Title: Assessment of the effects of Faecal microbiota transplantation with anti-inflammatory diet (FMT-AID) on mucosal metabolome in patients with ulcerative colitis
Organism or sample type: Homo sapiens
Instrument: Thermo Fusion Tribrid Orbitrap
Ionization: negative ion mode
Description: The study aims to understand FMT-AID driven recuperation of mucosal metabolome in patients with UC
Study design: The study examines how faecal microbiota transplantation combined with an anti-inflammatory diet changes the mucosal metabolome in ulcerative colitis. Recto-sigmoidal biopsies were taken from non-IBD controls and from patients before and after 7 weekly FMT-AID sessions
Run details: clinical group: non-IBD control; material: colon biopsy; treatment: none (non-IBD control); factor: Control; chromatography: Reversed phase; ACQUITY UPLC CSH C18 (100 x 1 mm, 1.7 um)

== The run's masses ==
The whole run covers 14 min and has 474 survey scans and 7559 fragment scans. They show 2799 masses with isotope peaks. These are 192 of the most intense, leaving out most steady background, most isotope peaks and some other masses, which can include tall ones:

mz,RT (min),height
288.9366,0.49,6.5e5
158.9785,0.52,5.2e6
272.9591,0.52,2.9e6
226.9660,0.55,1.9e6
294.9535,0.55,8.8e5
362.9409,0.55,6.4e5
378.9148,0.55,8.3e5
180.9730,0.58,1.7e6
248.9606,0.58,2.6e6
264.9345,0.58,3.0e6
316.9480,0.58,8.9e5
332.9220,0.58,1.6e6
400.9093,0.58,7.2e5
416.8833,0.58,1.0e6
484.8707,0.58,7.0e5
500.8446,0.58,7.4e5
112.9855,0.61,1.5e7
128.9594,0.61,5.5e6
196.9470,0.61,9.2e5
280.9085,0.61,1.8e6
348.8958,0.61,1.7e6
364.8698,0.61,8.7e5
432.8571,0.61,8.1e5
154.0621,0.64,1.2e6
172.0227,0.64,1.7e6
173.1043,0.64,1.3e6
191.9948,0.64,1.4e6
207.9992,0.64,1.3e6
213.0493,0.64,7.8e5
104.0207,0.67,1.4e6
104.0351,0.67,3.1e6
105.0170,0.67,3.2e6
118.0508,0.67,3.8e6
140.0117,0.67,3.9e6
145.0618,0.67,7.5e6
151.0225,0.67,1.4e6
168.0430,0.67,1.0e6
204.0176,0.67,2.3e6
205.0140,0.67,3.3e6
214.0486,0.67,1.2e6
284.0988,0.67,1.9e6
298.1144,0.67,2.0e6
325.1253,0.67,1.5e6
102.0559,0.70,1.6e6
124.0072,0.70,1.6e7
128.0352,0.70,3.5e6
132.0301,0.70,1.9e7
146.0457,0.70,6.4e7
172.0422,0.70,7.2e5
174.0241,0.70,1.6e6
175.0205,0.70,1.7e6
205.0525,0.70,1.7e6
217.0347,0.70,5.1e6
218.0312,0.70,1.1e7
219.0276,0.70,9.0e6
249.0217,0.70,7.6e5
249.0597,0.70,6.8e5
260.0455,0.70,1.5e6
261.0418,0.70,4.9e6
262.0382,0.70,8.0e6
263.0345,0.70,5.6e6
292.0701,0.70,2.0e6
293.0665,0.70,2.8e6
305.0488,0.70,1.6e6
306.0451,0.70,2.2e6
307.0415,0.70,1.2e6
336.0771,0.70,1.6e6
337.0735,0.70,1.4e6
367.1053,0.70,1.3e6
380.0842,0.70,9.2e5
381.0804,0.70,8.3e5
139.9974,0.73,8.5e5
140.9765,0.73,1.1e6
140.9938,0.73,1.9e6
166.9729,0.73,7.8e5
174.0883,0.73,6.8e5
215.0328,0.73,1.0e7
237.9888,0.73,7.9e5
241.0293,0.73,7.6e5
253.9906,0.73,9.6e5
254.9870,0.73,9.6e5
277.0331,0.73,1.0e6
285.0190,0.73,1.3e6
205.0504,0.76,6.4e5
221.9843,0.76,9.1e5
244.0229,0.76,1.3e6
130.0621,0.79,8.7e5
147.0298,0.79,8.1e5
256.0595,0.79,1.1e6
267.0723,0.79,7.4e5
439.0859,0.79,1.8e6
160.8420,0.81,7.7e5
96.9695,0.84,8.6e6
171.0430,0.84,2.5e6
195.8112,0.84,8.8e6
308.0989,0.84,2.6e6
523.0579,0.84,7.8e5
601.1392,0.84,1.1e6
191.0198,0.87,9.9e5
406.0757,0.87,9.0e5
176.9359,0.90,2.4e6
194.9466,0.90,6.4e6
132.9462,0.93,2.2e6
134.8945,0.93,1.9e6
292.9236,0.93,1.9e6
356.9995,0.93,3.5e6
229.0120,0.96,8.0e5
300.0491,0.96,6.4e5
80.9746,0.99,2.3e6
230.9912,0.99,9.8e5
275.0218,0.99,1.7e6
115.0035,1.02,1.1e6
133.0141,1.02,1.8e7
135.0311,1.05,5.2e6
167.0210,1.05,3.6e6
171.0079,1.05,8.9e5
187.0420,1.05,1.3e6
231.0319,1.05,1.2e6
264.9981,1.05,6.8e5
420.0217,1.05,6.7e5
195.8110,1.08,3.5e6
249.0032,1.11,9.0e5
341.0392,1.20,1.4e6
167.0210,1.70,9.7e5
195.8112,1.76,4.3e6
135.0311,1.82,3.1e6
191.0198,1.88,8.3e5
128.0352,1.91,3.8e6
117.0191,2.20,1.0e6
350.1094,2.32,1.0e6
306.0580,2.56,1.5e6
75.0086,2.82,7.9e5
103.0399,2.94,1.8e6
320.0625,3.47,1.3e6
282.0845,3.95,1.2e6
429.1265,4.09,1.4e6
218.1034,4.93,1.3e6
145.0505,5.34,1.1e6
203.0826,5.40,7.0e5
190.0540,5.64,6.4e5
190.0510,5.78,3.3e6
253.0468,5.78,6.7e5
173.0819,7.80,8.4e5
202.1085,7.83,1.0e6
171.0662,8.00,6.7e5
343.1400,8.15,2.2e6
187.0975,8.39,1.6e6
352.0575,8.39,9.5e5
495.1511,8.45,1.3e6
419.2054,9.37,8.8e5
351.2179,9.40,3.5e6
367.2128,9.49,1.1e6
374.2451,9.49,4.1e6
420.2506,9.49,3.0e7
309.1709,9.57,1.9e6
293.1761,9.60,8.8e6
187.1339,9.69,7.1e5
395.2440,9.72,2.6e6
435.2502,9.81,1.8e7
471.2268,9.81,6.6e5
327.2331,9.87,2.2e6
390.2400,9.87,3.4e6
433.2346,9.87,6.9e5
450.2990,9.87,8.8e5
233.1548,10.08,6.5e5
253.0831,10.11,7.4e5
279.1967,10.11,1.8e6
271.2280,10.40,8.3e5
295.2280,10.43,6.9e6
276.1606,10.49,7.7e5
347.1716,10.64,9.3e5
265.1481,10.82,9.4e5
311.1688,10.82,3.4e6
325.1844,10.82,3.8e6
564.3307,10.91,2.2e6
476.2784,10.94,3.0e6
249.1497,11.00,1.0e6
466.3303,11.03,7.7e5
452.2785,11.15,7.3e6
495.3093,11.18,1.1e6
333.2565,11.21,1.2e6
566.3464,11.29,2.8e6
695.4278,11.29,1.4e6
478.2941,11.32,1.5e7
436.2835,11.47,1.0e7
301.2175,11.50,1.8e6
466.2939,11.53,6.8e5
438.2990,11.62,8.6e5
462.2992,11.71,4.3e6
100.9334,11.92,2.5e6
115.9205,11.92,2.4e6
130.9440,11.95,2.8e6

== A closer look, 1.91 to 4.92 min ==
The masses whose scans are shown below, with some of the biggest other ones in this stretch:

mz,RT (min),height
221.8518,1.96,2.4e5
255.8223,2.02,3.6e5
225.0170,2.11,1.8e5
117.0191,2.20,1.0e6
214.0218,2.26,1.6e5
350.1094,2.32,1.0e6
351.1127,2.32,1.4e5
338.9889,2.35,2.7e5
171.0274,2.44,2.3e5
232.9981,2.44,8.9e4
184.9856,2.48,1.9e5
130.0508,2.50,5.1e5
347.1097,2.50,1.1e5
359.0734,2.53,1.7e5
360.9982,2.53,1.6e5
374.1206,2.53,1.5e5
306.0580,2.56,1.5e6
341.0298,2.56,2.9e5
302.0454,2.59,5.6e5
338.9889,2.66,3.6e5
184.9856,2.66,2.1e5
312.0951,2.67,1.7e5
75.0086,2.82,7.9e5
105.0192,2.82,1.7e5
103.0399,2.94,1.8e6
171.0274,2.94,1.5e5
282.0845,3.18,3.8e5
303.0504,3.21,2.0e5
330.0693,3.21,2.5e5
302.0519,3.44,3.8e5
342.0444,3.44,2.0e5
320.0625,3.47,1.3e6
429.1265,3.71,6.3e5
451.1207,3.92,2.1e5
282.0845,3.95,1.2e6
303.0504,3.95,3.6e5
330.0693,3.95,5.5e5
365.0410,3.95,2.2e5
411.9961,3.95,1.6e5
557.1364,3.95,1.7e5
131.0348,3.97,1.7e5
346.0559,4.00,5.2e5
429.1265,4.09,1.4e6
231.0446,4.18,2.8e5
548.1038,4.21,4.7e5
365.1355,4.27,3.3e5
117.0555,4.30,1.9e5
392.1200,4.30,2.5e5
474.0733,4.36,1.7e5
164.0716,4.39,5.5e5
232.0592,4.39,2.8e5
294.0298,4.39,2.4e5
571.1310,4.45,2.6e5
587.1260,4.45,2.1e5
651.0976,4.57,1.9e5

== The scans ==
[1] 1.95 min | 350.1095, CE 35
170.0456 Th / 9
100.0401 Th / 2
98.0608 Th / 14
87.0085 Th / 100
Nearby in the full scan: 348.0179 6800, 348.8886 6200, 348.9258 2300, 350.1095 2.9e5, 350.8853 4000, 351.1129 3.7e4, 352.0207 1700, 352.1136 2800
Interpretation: C13H20NO10-; most likely C13H21NO10 as [M-H]-. No structure assigned. Estimated probability 0.96.
Candidates for C13H21NO10 [M-H]-, with the chance of each: N-Acetyl-9-O-acetylneuraminic acid, CC(=O)NC1C(O)CC(O)(C(=O)O)OC1C(O)C(O)COC(C)=O, p=0.47 | 7-O-Acetyl-N-acetylneuraminic acid, CC(=O)NC1C(O)CC(O)(C(=O)O)OC1C(OC(C)=O)C(O)CO, p=0.10 | CC(=O)NC(C(O)CC(=O)C(=O)O)C(O)C(O)C(O)COC(C)=O, p=0.05 | CC(=O)NC1C(O)CC(O)(C(=O)O)OC1C(O)C(CO)OC(C)=O, p=0.04 | CC(=O)NC1C(OC(C)=O)CC(O)(C(=O)O)OC1C(O)C(O)CO, p=0.03 | not listed, p=0.31
Peak formulas, by exact mass: 170.0456 = C7H8NO4- | 98.0608 = C5H8NO- | 87.0085 = C3H3O3-

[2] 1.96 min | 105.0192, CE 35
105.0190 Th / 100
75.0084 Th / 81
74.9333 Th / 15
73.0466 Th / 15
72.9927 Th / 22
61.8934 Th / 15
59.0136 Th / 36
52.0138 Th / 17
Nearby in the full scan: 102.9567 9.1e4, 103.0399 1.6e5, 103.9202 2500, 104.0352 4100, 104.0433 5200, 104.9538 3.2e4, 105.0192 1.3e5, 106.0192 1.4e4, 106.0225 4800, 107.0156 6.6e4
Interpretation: Composition C3H5O4-; not identified further. Estimated probability 0.99.
Peak formulas, by exact mass: 105.0190 = precursor | 75.0084 = C2H3O3- | 72.9927 = C2HO3- | 59.0136 = C2H3O2-

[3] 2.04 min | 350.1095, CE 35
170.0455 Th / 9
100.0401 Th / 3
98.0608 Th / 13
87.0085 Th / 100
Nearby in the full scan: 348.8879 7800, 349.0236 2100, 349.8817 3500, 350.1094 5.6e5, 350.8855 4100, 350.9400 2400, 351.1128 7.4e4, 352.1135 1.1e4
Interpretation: C13H20NO10-; most likely C13H21NO10 as [M-H]-. No structure assigned. Estimated probability 0.96.
Candidates for C13H21NO10 [M-H]-, with the chance of each: N-Acetyl-9-O-acetylneuraminic acid, CC(=O)NC1C(O)CC(O)(C(=O)O)OC1C(O)C(O)COC(C)=O, p=0.47 | 7-O-Acetyl-N-acetylneuraminic acid, CC(=O)NC1C(O)CC(O)(C(=O)O)OC1C(OC(C)=O)C(O)CO, p=0.10 | CC(=O)NC(C(O)CC(=O)C(=O)O)C(O)C(O)C(O)COC(C)=O, p=0.05 | CC(=O)NC1C(O)CC(O)(C(=O)O)OC1C(O)C(CO)OC(C)=O, p=0.04 | CC(=O)NC1C(OC(C)=O)CC(O)(C(=O)O)OC1C(O)C(O)CO, p=0.03 | not listed, p=0.31
Peak formulas, by exact mass: 170.0455 = C7H8NO4- | 98.0608 = C5H8NO- | 87.0085 = C3H3O3-

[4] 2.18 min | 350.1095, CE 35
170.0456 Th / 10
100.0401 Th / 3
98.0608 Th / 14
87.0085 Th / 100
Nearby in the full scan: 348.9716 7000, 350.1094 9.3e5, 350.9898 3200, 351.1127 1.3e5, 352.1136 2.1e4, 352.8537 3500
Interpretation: C13H20NO10-; most likely C13H21NO10 as [M-H]-. No structure assigned. Estimated probability 0.96. Class: Organooxygen compounds.
Candidates for C13H21NO10 [M-H]-, with the chance of each: N-Acetyl-9-O-acetylneuraminic acid, CC(=O)NC1C(O)CC(O)(C(=O)O)OC1C(O)C(O)COC(C)=O, p=0.47 | 7-O-Acetyl-N-acetylneuraminic acid, CC(=O)NC1C(O)CC(O)(C(=O)O)OC1C(OC(C)=O)C(O)CO, p=0.10 | CC(=O)NC(C(O)CC(=O)C(=O)O)C(O)C(O)C(O)COC(C)=O, p=0.05 | CC(=O)NC1C(O)CC(O)(C(=O)O)OC1C(O)C(CO)OC(C)=O, p=0.04 | CC(=O)NC1C(OC(C)=O)CC(O)(C(=O)O)OC1C(O)C(O)CO, p=0.03 | not listed, p=0.31
Peak formulas, by exact mass: 170.0456 = C7H8NO4- | 98.0608 = C5H8NO- | 87.0085 = C3H3O3-

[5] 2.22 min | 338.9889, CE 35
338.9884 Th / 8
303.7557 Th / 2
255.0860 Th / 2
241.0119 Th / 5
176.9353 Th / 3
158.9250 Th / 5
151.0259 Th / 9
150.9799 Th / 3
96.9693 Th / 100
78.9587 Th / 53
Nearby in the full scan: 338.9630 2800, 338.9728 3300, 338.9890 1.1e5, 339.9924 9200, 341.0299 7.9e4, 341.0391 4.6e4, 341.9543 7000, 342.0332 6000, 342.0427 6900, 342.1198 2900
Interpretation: C6H13O12P2-; most likely C6H14O12P2 as [M-H]-. No structure assigned. Estimated probability 0.99.
Peak formulas, by exact mass: 338.9884 = precursor | 241.0119 = C6H10O8P- | 96.9693 = H2O4P- | 78.9587 = O3P-

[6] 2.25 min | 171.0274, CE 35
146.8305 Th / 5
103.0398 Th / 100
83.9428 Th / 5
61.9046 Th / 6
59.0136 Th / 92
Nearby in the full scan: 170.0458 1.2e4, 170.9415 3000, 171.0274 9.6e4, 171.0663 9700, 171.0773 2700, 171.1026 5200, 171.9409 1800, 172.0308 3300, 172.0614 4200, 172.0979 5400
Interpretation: Composition C5H8NaO5-; not identified further. This ion alone may not settle the call. Estimated probability 0.97.
Peak formulas, by exact mass: 103.0398 = C4H7O3- | 59.0136 = C2H3O2-

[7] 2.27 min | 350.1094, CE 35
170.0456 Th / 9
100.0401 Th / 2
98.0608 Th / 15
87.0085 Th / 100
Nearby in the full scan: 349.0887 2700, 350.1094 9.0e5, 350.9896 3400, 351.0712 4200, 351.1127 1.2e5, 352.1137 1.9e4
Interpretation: C13H20NO10-; most likely C13H21NO10 as [M-H]-. No structure assigned. Estimated probability 0.96. Class: Organooxygen compounds.
Candidates for C13H21NO10 [M-H]-, with the chance of each: N-Acetyl-9-O-acetylneuraminic acid, CC(=O)NC1C(O)CC(O)(C(=O)O)OC1C(O)C(O)COC(C)=O, p=0.47 | 7-O-Acetyl-N-acetylneuraminic acid, CC(=O)NC1C(O)CC(O)(C(=O)O)OC1C(OC(C)=O)C(O)CO, p=0.10 | CC(=O)NC(C(O)CC(=O)C(=O)O)C(O)C(O)C(O)COC(C)=O, p=0.05 | CC(=O)NC1C(O)CC(O)(C(=O)O)OC1C(O)C(CO)OC(C)=O, p=0.04 | CC(=O)NC1C(OC(C)=O)CC(O)(C(=O)O)OC1C(O)C(O)CO, p=0.03 | not listed, p=0.31
Peak formulas, by exact mass: 170.0456 = C7H8NO4- | 98.0608 = C5H8NO- | 87.0085 = C3H3O3-

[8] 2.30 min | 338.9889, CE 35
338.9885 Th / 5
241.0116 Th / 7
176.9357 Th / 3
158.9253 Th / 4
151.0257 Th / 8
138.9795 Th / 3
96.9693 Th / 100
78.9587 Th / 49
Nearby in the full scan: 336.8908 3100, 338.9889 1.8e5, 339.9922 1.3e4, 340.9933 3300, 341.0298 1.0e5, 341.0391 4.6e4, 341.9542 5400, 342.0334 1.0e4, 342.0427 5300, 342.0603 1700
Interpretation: C6H13O12P2-; most likely C6H14O12P2 as [M-H]-. No structure assigned. Estimated probability 0.99.
Peak formulas, by exact mass: 338.9885 = precursor | 241.0116 = C6H10O8P- | 96.9693 = H2O4P- | 78.9587 = O3P-

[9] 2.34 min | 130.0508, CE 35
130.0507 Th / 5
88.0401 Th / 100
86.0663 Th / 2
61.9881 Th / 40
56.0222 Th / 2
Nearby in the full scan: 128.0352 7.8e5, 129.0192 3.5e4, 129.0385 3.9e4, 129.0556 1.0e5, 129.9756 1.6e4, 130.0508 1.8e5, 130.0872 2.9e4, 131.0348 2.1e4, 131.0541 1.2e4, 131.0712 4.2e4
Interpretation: Composition C5H8NO3-; not identified further. Estimated probability 0.92.
Peak formulas, by exact mass: 130.0507 = precursor | 88.0401 = C3H6NO2-

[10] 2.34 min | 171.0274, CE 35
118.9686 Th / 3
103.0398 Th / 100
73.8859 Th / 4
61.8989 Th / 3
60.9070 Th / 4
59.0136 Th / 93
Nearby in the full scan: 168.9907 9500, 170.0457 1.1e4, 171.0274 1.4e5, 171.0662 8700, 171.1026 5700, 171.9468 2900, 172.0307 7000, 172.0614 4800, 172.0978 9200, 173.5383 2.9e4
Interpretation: Composition C5H8NaO5-; not identified further. This ion alone may not settle the call. Estimated probability 0.97.
Peak formulas, by exact mass: 103.0398 = C4H7O3- | 59.0136 = C2H3O2-

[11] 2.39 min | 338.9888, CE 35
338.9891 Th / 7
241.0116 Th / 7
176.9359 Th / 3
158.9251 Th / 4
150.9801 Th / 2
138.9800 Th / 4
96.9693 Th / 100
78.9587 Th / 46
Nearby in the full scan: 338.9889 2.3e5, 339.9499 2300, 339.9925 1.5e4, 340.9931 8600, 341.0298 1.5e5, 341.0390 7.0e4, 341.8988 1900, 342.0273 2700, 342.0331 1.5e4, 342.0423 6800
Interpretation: C6H13O12P2-; most likely C6H14O12P2 as [M-H]-. No structure assigned. Estimated probability 0.99. Class: Organooxygen compounds.
Peak formulas, by exact mass: 338.9891 = precursor | 241.0116 = C6H10O8P- | 96.9693 = H2O4P- | 78.9587 = O3P-

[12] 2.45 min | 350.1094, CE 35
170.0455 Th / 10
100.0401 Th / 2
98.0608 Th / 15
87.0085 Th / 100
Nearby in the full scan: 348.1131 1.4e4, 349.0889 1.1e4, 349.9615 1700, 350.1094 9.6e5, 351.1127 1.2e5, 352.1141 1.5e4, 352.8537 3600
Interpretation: C13H20NO10-; most likely C13H21NO10 as [M-H]-. No structure assigned. Estimated probability 0.96.
Candidates for C13H21NO10 [M-H]-, with the chance of each: N-Acetyl-9-O-acetylneuraminic acid, CC(=O)NC1C(O)CC(O)(C(=O)O)OC1C(O)C(O)COC(C)=O, p=0.47 | 7-O-Acetyl-N-acetylneuraminic acid, CC(=O)NC1C(O)CC(O)(C(=O)O)OC1C(OC(C)=O)C(O)CO, p=0.10 | CC(=O)NC(C(O)CC(=O)C(=O)O)C(O)C(O)C(O)COC(C)=O, p=0.05 | CC(=O)NC1C(O)CC(O)(C(=O)O)OC1C(O)C(CO)OC(C)=O, p=0.04 | CC(=O)NC1C(OC(C)=O)CC(O)(C(=O)O)OC1C(O)C(O)CO, p=0.03 | not listed, p=0.31
Peak formulas, by exact mass: 170.0455 = C7H8NO4- | 98.0608 = C5H8NO- | 87.0085 = C3H3O3-

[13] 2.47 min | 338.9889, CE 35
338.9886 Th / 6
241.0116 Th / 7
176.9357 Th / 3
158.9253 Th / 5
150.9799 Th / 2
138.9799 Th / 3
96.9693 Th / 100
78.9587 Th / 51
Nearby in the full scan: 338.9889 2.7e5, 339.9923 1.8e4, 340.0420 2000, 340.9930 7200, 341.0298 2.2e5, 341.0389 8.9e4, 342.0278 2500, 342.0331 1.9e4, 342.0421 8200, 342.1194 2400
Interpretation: C6H13O12P2-; most likely C6H14O12P2 as [M-H]-. No structure assigned. Estimated probability 0.99.
Peak formulas, by exact mass: 338.9886 = precursor | 241.0116 = C6H10O8P- | 96.9693 = H2O4P- | 78.9587 = O3P-

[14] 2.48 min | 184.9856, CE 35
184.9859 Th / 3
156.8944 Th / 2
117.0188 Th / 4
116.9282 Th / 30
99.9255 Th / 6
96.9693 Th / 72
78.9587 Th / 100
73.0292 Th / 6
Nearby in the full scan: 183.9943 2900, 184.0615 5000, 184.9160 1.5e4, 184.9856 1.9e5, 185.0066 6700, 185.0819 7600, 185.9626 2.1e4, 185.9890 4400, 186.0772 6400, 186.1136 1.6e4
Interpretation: C3H6O7P-; most likely C3H7O7P as [M-H]-. No structure assigned. Estimated probability 0.99.
Candidates for C3H7O7P [M-H]-, with the chance of each: 2-phosphoglyceric acid, O=C(O)C(CO)OP(=O)(O)O, p=0.34 | 3-phosphoglyceric acid, O=C(O)C(O)COP(=O)(O)O, p=0.30 | phosphono 2,3-dihydroxypropanoate, O=C(OP(=O)(O)O)C(O)CO, p=0.04 | not listed, p=0.32
Peak formulas, by exact mass: 184.9859 = precursor | 96.9693 = H2O4P- | 78.9587 = O3P- | 73.0292 = C3H5O2-

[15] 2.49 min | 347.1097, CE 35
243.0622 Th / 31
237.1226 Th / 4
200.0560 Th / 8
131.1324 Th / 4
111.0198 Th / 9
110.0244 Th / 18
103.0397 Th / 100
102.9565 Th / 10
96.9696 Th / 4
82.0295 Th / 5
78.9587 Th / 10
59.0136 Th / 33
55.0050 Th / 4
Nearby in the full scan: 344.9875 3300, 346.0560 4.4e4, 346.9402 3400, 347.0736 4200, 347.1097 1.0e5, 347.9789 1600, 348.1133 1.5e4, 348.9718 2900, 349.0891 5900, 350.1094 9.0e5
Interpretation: C13H19N2O9- fits the precursor's mass; [M-H]- of C13H20N2O9. Structure not assigned.
Peak formulas, by exact mass: 243.0622 = C9H11N2O6- | 200.0560 = C8H10NO5- | 111.0198 = C4H3N2O2- | 110.0244 = C5H4NO2- | 103.0397 = C4H7O3- | 82.0295 = C4H4NO- | 59.0136 = C2H3O2-

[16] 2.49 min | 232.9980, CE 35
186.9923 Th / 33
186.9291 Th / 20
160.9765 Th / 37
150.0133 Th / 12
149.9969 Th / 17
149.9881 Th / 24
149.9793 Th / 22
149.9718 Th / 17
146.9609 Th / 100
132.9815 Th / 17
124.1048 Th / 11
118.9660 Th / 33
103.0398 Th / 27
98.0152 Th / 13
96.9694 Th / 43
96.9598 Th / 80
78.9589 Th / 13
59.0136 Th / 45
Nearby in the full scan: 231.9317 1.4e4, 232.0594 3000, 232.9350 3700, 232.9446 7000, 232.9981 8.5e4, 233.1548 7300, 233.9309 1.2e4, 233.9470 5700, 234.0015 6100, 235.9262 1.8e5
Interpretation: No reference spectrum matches. No confident formula. Precursor loses CH2O2 to 186.9923.

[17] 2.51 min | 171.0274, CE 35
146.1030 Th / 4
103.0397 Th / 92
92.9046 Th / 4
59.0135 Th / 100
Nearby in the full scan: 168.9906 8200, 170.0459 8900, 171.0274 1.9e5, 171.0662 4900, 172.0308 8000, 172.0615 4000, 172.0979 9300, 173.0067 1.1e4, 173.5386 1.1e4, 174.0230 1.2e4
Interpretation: Composition C5H8NaO5-; not identified further. This ion alone may not settle the call. Estimated probability 0.97.
Peak formulas, by exact mass: 103.0397 = C4H7O3- | 59.0135 = C2H3O2-

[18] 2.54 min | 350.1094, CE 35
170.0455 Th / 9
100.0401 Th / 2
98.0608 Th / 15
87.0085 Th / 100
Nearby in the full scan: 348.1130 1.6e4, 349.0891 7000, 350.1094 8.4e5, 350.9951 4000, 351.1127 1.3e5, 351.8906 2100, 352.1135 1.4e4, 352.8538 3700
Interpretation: C13H20NO10-; most likely C13H21NO10 as [M-H]-. No structure assigned. Estimated probability 0.96.
Candidates for C13H21NO10 [M-H]-, with the chance of each: N-Acetyl-9-O-acetylneuraminic acid, CC(=O)NC1C(O)CC(O)(C(=O)O)OC1C(O)C(O)COC(C)=O, p=0.47 | 7-O-Acetyl-N-acetylneuraminic acid, CC(=O)NC1C(O)CC(O)(C(=O)O)OC1C(OC(C)=O)C(O)CO, p=0.10 | CC(=O)NC(C(O)CC(=O)C(=O)O)C(O)C(O)C(O)COC(C)=O, p=0.05 | CC(=O)NC1C(O)CC(O)(C(=O)O)OC1C(O)C(CO)OC(C)=O, p=0.04 | CC(=O)NC1C(OC(C)=O)CC(O)(C(=O)O)OC1C(O)C(O)CO, p=0.03 | not listed, p=0.31
Peak formulas, by exact mass: 170.0455 = C7H8NO4- | 98.0608 = C5H8NO- | 87.0085 = C3H3O3-

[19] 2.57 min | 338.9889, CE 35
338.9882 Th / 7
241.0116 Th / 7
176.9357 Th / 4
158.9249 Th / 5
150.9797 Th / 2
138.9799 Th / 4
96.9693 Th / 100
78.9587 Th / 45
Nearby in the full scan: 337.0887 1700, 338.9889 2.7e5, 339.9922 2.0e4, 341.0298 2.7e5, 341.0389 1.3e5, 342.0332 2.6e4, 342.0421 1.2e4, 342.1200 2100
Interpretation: C6H13O12P2-; most likely C6H14O12P2 as [M-H]-. No structure assigned. Estimated probability 0.99. Class: Organooxygen compounds.
Peak formulas, by exact mass: 338.9882 = precursor | 241.0116 = C6H10O8P- | 96.9693 = H2O4P- | 78.9587 = O3P-

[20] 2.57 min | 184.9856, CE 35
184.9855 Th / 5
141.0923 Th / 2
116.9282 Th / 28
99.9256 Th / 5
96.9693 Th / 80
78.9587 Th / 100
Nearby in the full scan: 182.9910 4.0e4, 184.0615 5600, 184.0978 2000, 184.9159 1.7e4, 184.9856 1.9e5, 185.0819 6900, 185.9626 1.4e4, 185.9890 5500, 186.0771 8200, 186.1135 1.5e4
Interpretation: C3H6O7P-; most likely C3H7O7P as [M-H]-. No structure assigned. Estimated probability 0.99.
Candidates for C3H7O7P [M-H]-, with the chance of each: 2-phosphoglyceric acid, O=C(O)C(CO)OP(=O)(O)O, p=0.34 | 3-phosphoglyceric acid, O=C(O)C(O)COP(=O)(O)O, p=0.30 | phosphono 2,3-dihydroxypropanoate, O=C(OP(=O)(O)O)C(O)CO, p=0.04 | not listed, p=0.32
Peak formulas, by exact mass: 184.9855 = precursor | 96.9693 = H2O4P- | 78.9587 = O3P-

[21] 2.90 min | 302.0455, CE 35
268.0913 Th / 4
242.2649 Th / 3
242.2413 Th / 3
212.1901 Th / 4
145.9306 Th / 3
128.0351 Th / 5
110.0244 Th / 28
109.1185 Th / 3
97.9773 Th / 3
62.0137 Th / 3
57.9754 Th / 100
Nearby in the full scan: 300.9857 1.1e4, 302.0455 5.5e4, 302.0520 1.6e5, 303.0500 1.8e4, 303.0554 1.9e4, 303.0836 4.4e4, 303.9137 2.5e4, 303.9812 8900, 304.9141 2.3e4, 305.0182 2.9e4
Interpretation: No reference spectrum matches. No confident formula. The spectrum may be mixed.

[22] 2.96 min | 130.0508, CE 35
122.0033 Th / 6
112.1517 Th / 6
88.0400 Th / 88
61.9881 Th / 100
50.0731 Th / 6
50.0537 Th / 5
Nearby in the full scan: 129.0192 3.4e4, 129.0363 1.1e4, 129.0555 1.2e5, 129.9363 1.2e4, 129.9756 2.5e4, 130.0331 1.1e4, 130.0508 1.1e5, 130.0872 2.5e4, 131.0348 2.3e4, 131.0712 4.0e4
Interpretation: Best ion formula, uncertain: C5H8NO3-. Estimated probability 0.82.
Peak formulas, by exact mass: 88.0400 = C3H6NO2-

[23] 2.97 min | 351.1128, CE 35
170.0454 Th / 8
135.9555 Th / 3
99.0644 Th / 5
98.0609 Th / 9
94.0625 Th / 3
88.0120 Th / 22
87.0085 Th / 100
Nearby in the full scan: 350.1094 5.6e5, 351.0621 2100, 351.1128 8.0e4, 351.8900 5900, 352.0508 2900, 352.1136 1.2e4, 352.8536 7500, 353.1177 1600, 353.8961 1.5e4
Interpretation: C13H20NO10-; most likely C13H21NO10 as [M-H]-. No structure assigned. What was isolated is the M+1 isotope of that ion. Estimated probability 0.90.

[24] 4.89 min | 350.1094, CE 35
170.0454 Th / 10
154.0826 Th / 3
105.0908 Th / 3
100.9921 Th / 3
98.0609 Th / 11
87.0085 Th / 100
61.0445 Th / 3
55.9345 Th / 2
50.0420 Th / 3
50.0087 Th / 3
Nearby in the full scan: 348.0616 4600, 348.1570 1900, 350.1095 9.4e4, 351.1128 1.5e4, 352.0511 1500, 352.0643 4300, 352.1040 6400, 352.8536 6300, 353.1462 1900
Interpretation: C13H20NO10-; most likely C13H21NO10 as [M-H]-. No structure assigned. Estimated probability 0.94. Class: Organooxygen compounds.
Candidates for C13H21NO10 [M-H]-, with the chance of each: N-Acetyl-9-O-acetylneuraminic acid, CC(=O)NC1C(O)CC(O)(C(=O)O)OC1C(O)C(O)COC(C)=O, p=0.47 | 7-O-Acetyl-N-acetylneuraminic acid, CC(=O)NC1C(O)CC(O)(C(=O)O)OC1C(OC(C)=O)C(O)CO, p=0.10 | CC(=O)NC(C(O)CC(=O)C(=O)O)C(O)C(O)C(O)COC(C)=O, p=0.05 | CC(=O)NC1C(O)CC(O)(C(=O)O)OC1C(O)C(CO)OC(C)=O, p=0.04 | CC(=O)NC1C(OC(C)=O)CC(O)(C(=O)O)OC1C(O)C(O)CO, p=0.03 | not listed, p=0.31
Peak formulas, by exact mass: 170.0454 = C7H8NO4- | 98.0609 = C5H8NO- | 87.0085 = C3H3O3-

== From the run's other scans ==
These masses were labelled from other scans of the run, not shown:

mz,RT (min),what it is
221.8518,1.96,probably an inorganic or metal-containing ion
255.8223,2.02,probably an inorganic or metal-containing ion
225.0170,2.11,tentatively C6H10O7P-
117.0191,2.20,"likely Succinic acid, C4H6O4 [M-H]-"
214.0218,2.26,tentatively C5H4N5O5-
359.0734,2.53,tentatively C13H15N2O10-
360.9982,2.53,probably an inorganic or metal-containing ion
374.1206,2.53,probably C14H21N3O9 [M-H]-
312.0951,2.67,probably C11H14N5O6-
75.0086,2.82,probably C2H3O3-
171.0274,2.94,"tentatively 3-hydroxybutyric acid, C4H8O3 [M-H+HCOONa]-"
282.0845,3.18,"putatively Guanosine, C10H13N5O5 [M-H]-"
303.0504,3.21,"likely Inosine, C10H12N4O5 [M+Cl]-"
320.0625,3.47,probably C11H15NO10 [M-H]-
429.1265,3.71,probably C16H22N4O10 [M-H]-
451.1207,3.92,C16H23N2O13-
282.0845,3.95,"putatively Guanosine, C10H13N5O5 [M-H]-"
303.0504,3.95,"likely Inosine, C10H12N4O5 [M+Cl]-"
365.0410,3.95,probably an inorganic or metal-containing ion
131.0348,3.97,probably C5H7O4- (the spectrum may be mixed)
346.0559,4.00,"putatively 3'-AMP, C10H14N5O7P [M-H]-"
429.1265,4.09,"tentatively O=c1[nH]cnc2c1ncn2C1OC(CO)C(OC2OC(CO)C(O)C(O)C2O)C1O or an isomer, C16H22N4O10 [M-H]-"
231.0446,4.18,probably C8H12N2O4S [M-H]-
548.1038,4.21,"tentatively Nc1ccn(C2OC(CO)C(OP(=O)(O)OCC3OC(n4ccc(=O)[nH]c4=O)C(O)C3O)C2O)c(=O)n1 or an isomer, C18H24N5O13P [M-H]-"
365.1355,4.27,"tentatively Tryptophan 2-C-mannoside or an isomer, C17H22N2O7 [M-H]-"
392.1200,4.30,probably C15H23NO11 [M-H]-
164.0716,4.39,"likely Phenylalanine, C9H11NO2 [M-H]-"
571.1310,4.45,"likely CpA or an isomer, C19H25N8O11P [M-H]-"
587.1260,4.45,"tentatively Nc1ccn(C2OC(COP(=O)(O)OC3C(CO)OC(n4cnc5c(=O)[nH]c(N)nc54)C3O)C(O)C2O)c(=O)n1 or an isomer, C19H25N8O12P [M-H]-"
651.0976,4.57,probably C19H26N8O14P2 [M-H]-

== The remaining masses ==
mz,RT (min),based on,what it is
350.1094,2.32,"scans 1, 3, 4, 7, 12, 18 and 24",probably C13H21NO10 [M-H]-
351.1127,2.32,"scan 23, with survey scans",probably an isotope peak of 350.1094
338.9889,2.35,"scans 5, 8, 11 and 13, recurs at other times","probably C6H14O12P2 [M-H]- (perhaps background, or a peak's tail)"
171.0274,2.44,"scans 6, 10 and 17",probably C5H8NaO5-
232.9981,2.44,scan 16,unassigned
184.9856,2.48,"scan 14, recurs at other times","probably C3H7O7P [M-H]- (perhaps background, or a peak's tail)"
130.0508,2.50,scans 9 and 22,C5H8NO3-
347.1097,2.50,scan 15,probably C13H20N2O9 [M-H]-
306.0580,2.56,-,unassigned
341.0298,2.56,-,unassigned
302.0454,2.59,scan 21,unassigned
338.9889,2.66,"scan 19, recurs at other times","probably C6H14O12P2 [M-H]- (perhaps background, or a peak's tail)"
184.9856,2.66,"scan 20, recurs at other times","probably C3H7O7P [M-H]- (perhaps background, or a peak's tail)"
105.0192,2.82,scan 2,C3H5O4-
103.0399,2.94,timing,probably [M-H]- of the molecule that gives 171.0274 (tentatively 3-hydroxybutyric acid)
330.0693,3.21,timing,probably [M+NO3]- of the molecule that gives 303.0504 (likely Inosine)
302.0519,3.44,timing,probably [M-H-H2O]- of the molecule that gives 320.0625 (C11H15NO10)
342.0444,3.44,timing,probably [M+Na-2H]- of the molecule that gives 320.0625 (C11H15NO10)
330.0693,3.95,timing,probably [M+NO3]- of the molecule that gives 303.0504 (likely Inosine)
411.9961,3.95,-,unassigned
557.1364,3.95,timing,probably [2M+Na-2H]- of the molecule that gives 303.0504 (likely Inosine)
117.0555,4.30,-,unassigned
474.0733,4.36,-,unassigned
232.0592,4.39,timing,probably [M-H+HCOONa]- of the molecule that gives 164.0716 (likely Phenylalanine)
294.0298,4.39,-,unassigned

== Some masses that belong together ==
- At 2.94 min, 2 masses probably come from one molecule, tentatively 3-hydroxybutyric acid (C4H8O3): 171.0274 [M-H+HCOONa]- and 103.0399 [M-H]-.
- At 3.21 min, 2 masses probably come from one molecule, likely Inosine (C10H12N4O5): 303.0504 [M+Cl]- and 330.0693 [M+NO3]-.
- At 3.47 min, 3 masses probably come from one molecule, C11H15NO10: 320.0625 [M-H]-, 342.0444 [M+Na-2H]- and 302.0519 [M-H-H2O]-.
- At 3.95 min, 3 masses probably come from one molecule, likely Inosine (C10H12N4O5): 303.0504 [M+Cl]-, 330.0693 [M+NO3]- and 557.1364 [2M+Na-2H]-.
- At 4.39 min, 2 masses probably come from one molecule, likely Phenylalanine (C9H11NO2): 164.0716 [M-H]- and 232.0592 [M-H+HCOONa]-.